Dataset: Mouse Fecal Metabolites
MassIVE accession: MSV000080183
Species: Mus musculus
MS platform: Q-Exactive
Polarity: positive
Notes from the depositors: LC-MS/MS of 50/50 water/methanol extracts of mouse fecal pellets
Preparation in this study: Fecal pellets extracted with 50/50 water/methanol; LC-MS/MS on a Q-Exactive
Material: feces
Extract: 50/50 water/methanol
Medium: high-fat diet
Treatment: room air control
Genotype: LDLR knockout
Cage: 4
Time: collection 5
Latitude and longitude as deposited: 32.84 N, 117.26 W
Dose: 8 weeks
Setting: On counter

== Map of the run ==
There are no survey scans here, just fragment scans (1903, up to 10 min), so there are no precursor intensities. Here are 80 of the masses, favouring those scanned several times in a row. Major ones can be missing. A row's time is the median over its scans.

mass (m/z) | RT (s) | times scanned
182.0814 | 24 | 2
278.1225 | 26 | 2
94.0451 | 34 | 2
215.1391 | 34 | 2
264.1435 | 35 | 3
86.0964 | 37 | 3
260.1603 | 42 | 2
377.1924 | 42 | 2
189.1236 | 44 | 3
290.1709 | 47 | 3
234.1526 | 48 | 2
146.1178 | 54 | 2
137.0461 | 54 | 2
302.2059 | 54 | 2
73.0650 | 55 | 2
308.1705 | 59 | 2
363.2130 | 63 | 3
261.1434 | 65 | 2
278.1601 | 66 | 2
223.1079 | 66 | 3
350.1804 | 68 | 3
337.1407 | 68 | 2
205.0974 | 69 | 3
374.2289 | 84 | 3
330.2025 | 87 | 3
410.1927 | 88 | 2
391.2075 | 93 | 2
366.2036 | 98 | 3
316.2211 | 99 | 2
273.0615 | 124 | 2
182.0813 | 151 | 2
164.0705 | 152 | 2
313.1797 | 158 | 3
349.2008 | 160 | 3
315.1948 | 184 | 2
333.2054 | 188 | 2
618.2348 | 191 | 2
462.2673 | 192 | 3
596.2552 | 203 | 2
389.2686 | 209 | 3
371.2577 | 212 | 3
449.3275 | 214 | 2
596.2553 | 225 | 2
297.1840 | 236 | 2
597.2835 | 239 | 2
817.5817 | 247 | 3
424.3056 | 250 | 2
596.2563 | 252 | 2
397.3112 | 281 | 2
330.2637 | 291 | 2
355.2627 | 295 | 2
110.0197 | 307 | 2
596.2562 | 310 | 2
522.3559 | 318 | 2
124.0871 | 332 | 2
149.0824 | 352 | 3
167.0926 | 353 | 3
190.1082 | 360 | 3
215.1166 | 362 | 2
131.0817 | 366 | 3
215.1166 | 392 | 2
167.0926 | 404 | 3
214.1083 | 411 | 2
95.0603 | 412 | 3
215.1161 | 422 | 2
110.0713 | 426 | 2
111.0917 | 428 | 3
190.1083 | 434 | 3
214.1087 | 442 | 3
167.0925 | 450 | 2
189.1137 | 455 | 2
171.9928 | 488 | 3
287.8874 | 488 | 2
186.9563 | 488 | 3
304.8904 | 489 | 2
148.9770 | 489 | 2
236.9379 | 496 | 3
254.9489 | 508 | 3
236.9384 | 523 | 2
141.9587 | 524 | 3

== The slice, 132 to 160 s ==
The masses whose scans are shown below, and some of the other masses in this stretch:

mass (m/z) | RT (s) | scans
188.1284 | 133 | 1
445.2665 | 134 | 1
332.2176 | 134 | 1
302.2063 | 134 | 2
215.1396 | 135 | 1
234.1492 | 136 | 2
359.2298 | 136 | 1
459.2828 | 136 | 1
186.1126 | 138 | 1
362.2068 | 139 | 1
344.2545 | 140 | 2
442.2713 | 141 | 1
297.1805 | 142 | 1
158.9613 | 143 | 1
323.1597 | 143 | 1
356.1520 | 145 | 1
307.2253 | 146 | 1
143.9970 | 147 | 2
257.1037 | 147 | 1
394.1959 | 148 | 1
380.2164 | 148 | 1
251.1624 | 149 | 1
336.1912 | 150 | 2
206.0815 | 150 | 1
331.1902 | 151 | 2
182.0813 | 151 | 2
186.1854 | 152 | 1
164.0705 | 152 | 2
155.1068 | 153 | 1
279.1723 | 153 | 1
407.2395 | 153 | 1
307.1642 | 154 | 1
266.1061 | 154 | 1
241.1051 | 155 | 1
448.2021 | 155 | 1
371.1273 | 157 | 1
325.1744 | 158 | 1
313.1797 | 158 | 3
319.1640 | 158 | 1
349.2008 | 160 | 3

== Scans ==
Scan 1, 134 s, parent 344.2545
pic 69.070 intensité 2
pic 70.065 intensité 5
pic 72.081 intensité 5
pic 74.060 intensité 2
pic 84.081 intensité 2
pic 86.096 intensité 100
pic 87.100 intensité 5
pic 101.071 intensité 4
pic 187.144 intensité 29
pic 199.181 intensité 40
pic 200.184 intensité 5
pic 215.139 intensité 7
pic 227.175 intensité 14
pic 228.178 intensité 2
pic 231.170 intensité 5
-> Likely formula C17H33N3O4 ([M+H]+, ion C17H34N3O4+).
Peak formulas, by exact mass:
m/z 231.170 C11H23N2O3+
m/z 227.175 C12H23N2O2+
m/z 215.139 C10H19N2O3+
m/z 199.181 C11H23N2O+
m/z 187.144 C9H19N2O2+
m/z 101.071 C4H9N2O+
m/z 86.096 C5H12N+
m/z 72.081 C4H10N+
m/z 70.065 C4H8N+
Possible structures for C17H33N3O4 [M+H]+ (probability):
Leu-Leu-Val, CC(C)CC(N)C(=O)NC(CC(C)C)C(=O)NC(C(=O)O)C(C)C, p=0.05
Ile-Leu-Val, CCC(C)C(N)C(=O)NC(CC(C)C)C(=O)NC(C(=O)O)C(C)C, p=0.03
Leu-Ile-Val, CCC(C)C(NC(=O)C(N)CC(C)C)C(=O)NC(C(=O)O)C(C)C, p=0.03
something else, p=0.89

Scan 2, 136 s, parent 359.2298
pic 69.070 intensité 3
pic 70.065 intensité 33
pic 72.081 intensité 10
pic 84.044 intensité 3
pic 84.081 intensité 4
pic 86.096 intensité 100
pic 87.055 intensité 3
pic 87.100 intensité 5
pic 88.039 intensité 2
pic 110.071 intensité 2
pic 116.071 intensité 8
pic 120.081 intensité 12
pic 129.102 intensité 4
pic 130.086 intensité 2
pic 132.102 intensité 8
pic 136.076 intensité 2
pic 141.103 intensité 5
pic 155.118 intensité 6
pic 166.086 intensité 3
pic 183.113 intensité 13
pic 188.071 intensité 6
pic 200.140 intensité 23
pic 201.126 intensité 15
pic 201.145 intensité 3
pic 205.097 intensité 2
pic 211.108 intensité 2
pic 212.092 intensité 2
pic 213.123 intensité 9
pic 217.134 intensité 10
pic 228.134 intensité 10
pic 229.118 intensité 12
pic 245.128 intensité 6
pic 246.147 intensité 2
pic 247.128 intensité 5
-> [M+H]+ of C16H30N4O5; a weak lead is Asn-Leu-Ile, CCC(C)C(NC(=O)C(CC(C)C)NC(=O)C(N)CC(N)=O)C(=O)O or something close to it.
Peak formulas, by exact mass:
m/z 247.128 C10H19N2O5+
m/z 245.128 C14H17N2O2+
m/z 229.118 C10H17N2O4+
m/z 228.134 C10H18N3O3+
m/z 217.134 C13H17N2O+
m/z 213.123 C10H17N2O3+
m/z 201.126 C14H17O+
m/z 200.140 C9H18N3O2+
m/z 188.071 C11H10NO2+
m/z 183.113 C9H15N2O2+
m/z 155.118 C8H15N2O+
m/z 141.103 C7H13N2O+
m/z 132.102 C6H14NO2+
m/z 120.081 C8H10N+
m/z 116.071 C5H10NO2+
m/z 86.096 C5H12N+
m/z 84.081 C5H10N+
m/z 72.081 C4H10N+
m/z 70.065 C4H8N+

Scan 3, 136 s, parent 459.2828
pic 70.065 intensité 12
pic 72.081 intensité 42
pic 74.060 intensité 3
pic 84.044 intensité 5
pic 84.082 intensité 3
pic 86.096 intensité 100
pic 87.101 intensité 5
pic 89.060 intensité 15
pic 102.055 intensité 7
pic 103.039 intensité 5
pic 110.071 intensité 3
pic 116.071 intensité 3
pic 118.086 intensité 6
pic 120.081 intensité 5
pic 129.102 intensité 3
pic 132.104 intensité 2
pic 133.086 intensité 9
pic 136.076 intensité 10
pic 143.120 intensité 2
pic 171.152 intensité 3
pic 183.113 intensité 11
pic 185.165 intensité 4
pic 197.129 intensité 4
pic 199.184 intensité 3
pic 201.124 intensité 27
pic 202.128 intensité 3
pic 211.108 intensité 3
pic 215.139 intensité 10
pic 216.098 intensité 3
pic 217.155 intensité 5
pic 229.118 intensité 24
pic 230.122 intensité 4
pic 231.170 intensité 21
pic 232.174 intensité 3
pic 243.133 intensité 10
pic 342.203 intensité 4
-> Best ion formula, uncertain: C21H39N4O7+.
Peak formulas, by exact mass:
m/z 243.133 C11H19N2O4+
m/z 231.170 C11H23N2O3+
m/z 229.118 C10H17N2O4+
m/z 217.155 C10H21N2O3+
m/z 215.139 C10H19N2O3+
m/z 201.124 C9H17N2O3+
m/z 185.165 C10H21N2O+
m/z 183.113 C9H15N2O2+
m/z 136.076 C8H10NO+
m/z 133.086 C6H13O3+
m/z 120.081 C8H10N+
m/z 118.086 C5H12NO2+
m/z 103.039 C4H7O3+
m/z 102.055 C4H8NO2+
m/z 89.060 C4H9O2+
m/z 86.096 C5H12N+
m/z 84.044 C4H6NO+
m/z 72.081 C4H10N+
m/z 70.065 C4H8N+

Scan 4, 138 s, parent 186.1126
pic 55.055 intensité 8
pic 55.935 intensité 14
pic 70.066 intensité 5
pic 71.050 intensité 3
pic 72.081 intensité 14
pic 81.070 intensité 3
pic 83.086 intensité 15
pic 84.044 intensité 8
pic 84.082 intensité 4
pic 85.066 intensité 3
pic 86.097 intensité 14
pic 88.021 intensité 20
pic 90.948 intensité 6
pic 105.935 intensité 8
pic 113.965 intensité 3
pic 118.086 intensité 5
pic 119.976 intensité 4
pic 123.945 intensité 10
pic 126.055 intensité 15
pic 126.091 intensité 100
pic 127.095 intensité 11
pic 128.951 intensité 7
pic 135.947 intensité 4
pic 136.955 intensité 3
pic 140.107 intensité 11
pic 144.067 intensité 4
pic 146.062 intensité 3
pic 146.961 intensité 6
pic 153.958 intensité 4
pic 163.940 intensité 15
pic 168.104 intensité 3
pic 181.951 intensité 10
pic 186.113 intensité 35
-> Likely formula C9H15NO3 ([M+H]+, ion C9H16NO3+).
Peak formulas, by exact mass:
m/z 186.113 precursor
m/z 140.107 C8H14NO+
m/z 126.091 C7H12NO+
m/z 126.055 C6H8NO2+
m/z 118.086 C5H12NO2+
m/z 86.097 C5H12N+
m/z 84.082 C5H10N+
m/z 84.044 C4H6NO+
m/z 83.086 C6H11+
m/z 72.081 C4H10N+
m/z 70.066 C4H8N+
m/z 55.055 C4H7+

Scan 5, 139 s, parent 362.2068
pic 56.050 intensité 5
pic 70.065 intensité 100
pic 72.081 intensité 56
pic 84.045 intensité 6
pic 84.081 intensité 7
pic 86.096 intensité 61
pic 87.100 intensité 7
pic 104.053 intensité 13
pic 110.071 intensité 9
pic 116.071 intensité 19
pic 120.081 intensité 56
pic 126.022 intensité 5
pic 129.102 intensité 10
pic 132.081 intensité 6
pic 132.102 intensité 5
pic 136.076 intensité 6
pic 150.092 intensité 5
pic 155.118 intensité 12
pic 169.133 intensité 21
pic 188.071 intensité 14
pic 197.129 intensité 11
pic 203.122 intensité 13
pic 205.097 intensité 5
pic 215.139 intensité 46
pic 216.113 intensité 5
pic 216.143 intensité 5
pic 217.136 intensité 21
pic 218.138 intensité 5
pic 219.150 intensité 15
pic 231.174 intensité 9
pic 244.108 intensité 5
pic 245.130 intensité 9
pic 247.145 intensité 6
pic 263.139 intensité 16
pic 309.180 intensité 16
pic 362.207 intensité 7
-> Likely formula C19H27N3O4 ([M+H]+, ion C19H28N3O4+).
Peak formulas, by exact mass:
m/z 362.207 precursor
m/z 309.180 C16H25N2O4+
m/z 263.139 C14H19N2O3+
m/z 247.145 C14H19N2O2+
m/z 245.130 C14H17N2O2+
m/z 244.108 C13H14N3O2+
m/z 231.174 C16H23O+
m/z 219.150 C13H19N2O+
m/z 216.113 C12H14N3O+
m/z 215.139 C10H19N2O3+
m/z 205.097 C11H13N2O2+
m/z 197.129 C10H17N2O2+
m/z 188.071 C11H10NO2+
m/z 169.133 C9H17N2O+
m/z 155.118 C8H15N2O+
m/z 150.092 C9H12NO+
m/z 136.076 C8H10NO+
m/z 132.102 C6H14NO2+
m/z 132.081 C9H10N+
m/z 129.102 C6H13N2O+
m/z 120.081 C8H10N+
m/z 116.071 C5H10NO2+
m/z 110.071 C5H8N3+
m/z 86.096 C5H12N+
m/z 84.081 C5H10N+
m/z 84.045 C4H6NO+
m/z 72.081 C4H10N+
m/z 70.065 C4H8N+
m/z 56.050 C3H6N+
Possible structures for C19H27N3O4 [M+H]+ (probability):
Pro-Phe-Val, CC(C)C(NC(=O)C(Cc1ccccc1)NC(=O)C1CCCN1)C(=O)O, p=0.09
Phe-Pro-Val, CC(C)C(NC(=O)C1CCCN1C(=O)C(N)Cc1ccccc1)C(=O)O, p=0.03
something else, p=0.88

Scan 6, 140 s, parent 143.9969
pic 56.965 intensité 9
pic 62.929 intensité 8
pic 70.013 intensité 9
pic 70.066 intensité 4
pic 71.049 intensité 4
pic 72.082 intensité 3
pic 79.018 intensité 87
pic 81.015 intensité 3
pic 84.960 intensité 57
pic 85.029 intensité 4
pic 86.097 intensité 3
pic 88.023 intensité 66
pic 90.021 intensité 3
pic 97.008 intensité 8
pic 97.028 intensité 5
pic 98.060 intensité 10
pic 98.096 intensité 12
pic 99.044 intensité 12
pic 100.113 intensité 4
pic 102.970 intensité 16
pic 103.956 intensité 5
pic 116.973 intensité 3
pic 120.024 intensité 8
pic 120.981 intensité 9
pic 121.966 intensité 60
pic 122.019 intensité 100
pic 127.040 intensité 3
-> Likely inorganic or metal-containing ion. This scan alone may not settle the call.

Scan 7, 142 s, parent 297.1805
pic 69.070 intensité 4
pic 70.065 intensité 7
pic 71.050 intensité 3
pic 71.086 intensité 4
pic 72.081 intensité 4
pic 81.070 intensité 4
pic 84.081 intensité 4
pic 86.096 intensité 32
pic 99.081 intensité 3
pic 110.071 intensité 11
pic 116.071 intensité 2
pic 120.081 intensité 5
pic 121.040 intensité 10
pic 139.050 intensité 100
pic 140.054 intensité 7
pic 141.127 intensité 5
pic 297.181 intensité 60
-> Best ion formula, uncertain: C15H25N2O4+. This ion alone may not settle the call.
Peak formulas, by exact mass:
m/z 297.181 precursor
m/z 141.127 C9H17O+
m/z 139.050 C6H7N2O2+
m/z 121.040 C6H5N2O+
m/z 120.081 C8H10N+
m/z 86.096 C5H12N+
m/z 81.070 C6H9+
m/z 70.065 C4H8N+

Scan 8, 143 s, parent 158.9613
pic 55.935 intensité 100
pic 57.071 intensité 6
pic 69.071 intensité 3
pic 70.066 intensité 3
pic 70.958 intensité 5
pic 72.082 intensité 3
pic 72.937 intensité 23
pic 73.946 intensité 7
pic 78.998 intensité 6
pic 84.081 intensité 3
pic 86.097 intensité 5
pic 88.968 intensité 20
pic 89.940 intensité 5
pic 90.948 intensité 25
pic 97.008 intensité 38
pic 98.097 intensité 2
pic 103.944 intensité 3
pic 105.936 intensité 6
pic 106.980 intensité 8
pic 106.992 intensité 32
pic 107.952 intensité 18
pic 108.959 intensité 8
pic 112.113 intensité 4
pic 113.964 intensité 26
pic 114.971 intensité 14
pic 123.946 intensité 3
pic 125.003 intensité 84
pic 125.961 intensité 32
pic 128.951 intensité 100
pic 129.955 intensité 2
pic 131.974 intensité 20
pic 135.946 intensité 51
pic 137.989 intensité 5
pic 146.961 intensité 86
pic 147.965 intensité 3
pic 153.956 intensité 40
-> Likely salt cluster ion.

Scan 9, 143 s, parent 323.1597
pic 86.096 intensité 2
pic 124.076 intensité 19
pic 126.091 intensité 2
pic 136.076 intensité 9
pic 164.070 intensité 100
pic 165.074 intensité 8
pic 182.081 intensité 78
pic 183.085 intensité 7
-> Best ion formula, uncertain: C16H23N2O5+.
Peak formulas, by exact mass:
m/z 182.081 C9H12NO3+
m/z 164.070 C9H10NO2+
m/z 136.076 C8H10NO+
m/z 124.076 C7H10NO+

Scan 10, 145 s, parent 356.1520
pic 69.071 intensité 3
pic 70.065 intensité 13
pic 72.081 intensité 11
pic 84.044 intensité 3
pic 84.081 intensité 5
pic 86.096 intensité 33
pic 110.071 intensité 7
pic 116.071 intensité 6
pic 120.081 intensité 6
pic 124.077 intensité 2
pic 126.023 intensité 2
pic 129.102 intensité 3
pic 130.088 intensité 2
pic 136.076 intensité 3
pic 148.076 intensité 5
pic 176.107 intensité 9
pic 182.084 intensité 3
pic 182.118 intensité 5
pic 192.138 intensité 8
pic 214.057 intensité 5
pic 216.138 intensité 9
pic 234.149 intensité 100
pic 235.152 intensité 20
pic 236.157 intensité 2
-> Formula candidates: C17H26NO5S+ 0.52. Under C17H26NO5S+: peaks explained: 234.149 C14H20NO2+, 216.138 C14H18NO+, 192.138 C12H18NO+, 182.118 C10H16NO2+, 176.107 C11H14NO+, 148.076 C9H10NO+, 120.081 C8H10N+, 116.071 C5H10NO2+, 86.096 C5H12N+, 84.081 C5H10N+, 72.081 C4H10N+, 70.065 C4H8N+.

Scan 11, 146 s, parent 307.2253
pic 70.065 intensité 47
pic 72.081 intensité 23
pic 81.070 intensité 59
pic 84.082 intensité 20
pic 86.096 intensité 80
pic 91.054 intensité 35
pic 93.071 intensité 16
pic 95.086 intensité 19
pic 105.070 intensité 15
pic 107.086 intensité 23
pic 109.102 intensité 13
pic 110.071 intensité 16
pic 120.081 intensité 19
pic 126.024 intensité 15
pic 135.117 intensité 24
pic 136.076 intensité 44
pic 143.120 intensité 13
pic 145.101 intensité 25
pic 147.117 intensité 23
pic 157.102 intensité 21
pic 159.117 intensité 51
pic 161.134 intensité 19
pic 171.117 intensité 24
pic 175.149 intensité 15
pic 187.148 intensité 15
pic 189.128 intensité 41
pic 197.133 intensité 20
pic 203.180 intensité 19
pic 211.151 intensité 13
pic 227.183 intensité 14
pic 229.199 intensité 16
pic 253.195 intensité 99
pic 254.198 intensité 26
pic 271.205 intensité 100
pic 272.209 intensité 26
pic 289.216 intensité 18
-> Precursor loses H2O to 289.216, 2 H2O to 271.205, 3 H2O to 253.195. By mass alone: 159.117 C12H15+, 147.117 C11H15+, 145.101 C11H13+, 135.117 C10H15+, 109.102 C8H13+, 107.086 C8H11+, 105.070 C8H9+, 95.086 C7H11+, 93.071 C7H9+, 91.054 C7H7+, 86.096 C5H12N+, 84.082 C5H10N+, 81.070 C6H9+, 72.081 C4H10N+, 70.065 C4H8N+.

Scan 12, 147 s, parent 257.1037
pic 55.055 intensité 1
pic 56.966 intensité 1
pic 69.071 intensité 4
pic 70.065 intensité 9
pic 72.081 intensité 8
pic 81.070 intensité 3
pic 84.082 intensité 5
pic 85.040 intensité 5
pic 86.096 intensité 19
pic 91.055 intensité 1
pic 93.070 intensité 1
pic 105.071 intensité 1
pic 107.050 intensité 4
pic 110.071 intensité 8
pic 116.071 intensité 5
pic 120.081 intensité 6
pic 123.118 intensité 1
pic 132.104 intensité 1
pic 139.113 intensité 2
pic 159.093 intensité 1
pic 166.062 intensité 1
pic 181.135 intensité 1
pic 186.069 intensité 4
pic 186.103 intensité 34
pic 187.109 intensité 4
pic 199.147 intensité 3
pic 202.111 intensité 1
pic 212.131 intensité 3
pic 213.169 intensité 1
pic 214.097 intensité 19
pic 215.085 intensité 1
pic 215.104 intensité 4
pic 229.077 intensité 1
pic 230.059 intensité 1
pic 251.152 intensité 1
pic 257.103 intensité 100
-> Likely Lumiflavin, Cc1cc2nc3c(O)nc(=O)nc-3n(C)c2cc1C (C13H12N4O2, [M+H]+). Class: Pteridines and derivatives.
Peak formulas, by exact mass:
m/z 257.103 precursor
m/z 214.097 C12H12N3O+
m/z 186.103 C11H12N3+
m/z 120.081 C8H10N+
m/z 110.071 C5H8N3+
m/z 107.050 C7H7O+
m/z 85.040 C3H5N2O+
m/z 81.070 C6H9+
m/z 70.065 C4H8N+
m/z 69.071 C5H9+
Possible structures for C13H12N4O2 [M+H]+ (probability):
Lumiflavin, Cc1cc2nc3c(O)nc(=O)nc-3n(C)c2cc1C, p=0.77
something else, p=0.23

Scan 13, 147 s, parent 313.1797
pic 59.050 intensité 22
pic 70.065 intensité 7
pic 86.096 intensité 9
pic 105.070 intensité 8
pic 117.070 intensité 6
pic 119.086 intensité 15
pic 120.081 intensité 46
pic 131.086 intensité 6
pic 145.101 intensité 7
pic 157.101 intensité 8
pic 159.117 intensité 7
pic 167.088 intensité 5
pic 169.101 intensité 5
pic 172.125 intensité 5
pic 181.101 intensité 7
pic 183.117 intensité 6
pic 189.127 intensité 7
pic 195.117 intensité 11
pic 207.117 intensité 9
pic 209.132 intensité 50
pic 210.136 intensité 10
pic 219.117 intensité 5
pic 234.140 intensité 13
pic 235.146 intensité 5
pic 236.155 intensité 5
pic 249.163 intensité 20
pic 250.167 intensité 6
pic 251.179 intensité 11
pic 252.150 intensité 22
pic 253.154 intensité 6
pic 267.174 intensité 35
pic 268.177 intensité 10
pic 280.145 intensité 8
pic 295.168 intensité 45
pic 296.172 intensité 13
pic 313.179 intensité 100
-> Precursor loses H2O to 295.168, CH2O2 to 267.174, CH2O2 + H2O to 249.163. By mass alone: 159.117 C12H15+, 157.101 C12H13+, 145.101 C11H13+, 131.086 C10H11+, 120.081 C8H10N+, 119.086 C9H11+, 117.070 C9H9+, 105.070 C8H9+, 86.096 C5H12N+, 70.065 C4H8N+, 59.050 C3H7O+.

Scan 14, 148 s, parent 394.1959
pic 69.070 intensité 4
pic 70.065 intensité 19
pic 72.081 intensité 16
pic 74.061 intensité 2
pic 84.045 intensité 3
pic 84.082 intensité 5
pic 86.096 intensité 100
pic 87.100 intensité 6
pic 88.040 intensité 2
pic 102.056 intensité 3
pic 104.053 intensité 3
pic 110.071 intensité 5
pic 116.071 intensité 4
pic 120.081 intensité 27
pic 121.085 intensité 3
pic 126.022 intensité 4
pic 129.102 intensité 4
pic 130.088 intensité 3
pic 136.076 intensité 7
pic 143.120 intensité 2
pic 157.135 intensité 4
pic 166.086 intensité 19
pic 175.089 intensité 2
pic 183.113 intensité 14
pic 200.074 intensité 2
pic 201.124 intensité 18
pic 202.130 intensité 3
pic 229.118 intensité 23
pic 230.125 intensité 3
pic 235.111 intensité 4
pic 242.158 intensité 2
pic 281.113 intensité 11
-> Likely formula C19H27N3O6 ([M+H]+, ion C19H28N3O6+).
Peak formulas, by exact mass:
m/z 281.113 C13H17N2O5+
m/z 235.111 C17H15O+
m/z 229.118 C10H17N2O4+
m/z 201.124 C9H17N2O3+
m/z 183.113 C9H15N2O2+
m/z 166.086 C9H12NO2+
m/z 136.076 C8H10NO+
m/z 129.102 C6H13N2O+
m/z 120.081 C8H10N+
m/z 116.071 C5H10NO2+
m/z 110.071 C5H8N3+
m/z 86.096 C5H12N+
m/z 84.082 C5H10N+
m/z 72.081 C4H10N+
m/z 70.065 C4H8N+

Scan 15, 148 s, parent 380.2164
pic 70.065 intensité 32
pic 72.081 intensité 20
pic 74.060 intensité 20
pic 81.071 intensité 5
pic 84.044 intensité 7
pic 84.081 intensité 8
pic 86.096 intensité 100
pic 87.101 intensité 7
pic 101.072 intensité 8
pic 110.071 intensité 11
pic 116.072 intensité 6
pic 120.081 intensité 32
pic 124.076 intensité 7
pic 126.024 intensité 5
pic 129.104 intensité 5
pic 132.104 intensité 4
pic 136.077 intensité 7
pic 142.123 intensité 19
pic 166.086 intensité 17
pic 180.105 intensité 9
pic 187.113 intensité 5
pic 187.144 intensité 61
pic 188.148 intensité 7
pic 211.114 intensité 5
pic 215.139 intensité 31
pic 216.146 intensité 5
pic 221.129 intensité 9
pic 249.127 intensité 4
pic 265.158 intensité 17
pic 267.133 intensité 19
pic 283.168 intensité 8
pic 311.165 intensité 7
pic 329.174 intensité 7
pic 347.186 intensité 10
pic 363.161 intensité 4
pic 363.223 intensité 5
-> [M+H]+ of C19H29N3O5; a weak lead is Thr-Ile-Phe, CCC(C)C(NC(=O)C(N)C(C)O)C(=O)NC(Cc1ccccc1)C(=O)O or something close to it. This scan alone may not settle the call.
Peak formulas, by exact mass:
m/z 267.133 C13H19N2O4+
m/z 249.127 C18H17O+
m/z 221.129 C12H17N2O2+
m/z 215.139 C10H19N2O3+
m/z 187.144 C9H19N2O2+
m/z 187.113 C13H15O+
m/z 166.086 C9H12NO2+
m/z 142.123 C8H16NO+
m/z 124.076 C7H10NO+
m/z 120.081 C8H10N+
m/z 116.072 C5H10NO2+
m/z 110.071 C5H8N3+
m/z 101.072 C4H9N2O+
m/z 86.096 C5H12N+
m/z 84.081 C5H10N+
m/z 84.044 C4H6NO+
m/z 81.071 C6H9+
m/z 74.060 C3H8NO+
m/z 72.081 C4H10N+
m/z 70.065 C4H8N+
Possible structures for C19H29N3O5 [M+H]+ (probability):
Thr-Ile-Phe, CCC(C)C(NC(=O)C(N)C(C)O)C(=O)NC(Cc1ccccc1)C(=O)O, p=0.11
Ile-Thr-Phe, CCC(C)C(N)C(=O)NC(C(=O)NC(Cc1ccccc1)C(=O)O)C(C)O, p=0.03
something else, p=0.86

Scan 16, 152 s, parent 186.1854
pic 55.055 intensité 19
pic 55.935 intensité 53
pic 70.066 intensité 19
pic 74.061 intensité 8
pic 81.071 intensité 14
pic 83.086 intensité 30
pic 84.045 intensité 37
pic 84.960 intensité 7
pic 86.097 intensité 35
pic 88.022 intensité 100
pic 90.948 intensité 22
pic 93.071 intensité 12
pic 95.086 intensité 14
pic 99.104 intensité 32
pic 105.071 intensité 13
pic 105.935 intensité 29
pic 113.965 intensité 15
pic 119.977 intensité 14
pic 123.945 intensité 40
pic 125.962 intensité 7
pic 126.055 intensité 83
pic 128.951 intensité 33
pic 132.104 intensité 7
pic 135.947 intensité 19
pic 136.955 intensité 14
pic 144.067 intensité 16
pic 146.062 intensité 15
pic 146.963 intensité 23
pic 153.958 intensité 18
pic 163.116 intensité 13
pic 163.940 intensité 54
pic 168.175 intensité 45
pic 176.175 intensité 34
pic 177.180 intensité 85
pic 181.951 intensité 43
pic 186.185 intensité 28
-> Likely formula C11H23NO ([M+H]+, ion C11H24NO+). Some main peaks are unassigned, so the spectrum may be mixed.

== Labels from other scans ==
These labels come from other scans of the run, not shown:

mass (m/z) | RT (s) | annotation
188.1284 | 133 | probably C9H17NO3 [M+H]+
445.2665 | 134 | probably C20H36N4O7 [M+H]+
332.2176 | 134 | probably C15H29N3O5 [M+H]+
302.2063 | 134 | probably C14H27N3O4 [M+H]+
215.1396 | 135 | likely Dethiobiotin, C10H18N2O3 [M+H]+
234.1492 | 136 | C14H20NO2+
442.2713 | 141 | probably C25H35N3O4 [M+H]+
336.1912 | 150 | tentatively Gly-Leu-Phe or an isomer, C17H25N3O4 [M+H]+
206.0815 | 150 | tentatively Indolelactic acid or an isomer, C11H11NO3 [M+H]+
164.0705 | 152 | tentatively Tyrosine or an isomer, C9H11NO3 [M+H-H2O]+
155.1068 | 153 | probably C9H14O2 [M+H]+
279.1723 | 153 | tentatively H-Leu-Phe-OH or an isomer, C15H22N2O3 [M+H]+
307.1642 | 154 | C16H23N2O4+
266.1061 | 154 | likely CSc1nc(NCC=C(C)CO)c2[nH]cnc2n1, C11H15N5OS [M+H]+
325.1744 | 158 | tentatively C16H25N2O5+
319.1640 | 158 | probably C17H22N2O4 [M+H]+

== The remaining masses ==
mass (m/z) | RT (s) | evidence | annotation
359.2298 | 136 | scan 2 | tentatively Asn-Leu-Ile or an isomer, C16H30N4O5 [M+H]+
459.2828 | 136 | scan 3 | tentatively C21H39N4O7+
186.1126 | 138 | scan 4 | probably C9H15NO3 [M+H]+
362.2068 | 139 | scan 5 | probably C19H27N3O4 [M+H]+
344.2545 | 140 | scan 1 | probably C17H33N3O4 [M+H]+
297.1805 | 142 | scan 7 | tentatively C15H25N2O4+
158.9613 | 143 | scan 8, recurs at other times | probably a salt cluster ion (perhaps background, or a peak's tail)
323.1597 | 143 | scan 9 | tentatively C16H23N2O5+
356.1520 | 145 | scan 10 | unassigned
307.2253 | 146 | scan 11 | unassigned
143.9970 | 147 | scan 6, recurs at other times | probably an inorganic or metal-containing ion (perhaps background, or a peak's tail)
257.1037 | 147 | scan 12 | likely Lumiflavin, C13H12N4O2 [M+H]+
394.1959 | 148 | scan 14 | probably C19H27N3O6 [M+H]+
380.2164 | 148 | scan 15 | tentatively Thr-Ile-Phe or an isomer, C19H29N3O5 [M+H]+
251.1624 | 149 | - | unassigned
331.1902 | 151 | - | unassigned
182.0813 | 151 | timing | probably [M+H]+ of the molecule that gives 164.0705 (tentatively Tyrosine or an isomer)
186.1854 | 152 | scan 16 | probably C11H23NO [M+H]+ (the spectrum may be mixed)
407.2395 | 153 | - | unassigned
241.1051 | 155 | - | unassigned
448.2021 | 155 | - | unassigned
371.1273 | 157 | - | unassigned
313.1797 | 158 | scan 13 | unassigned
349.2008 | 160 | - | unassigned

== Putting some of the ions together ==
- At 152 s, 2 masses probably come from one molecule, tentatively Tyrosine or an isomer (C9H11NO3): 164.0705 [M+H-H2O]+ and 182.0813 [M+H]+.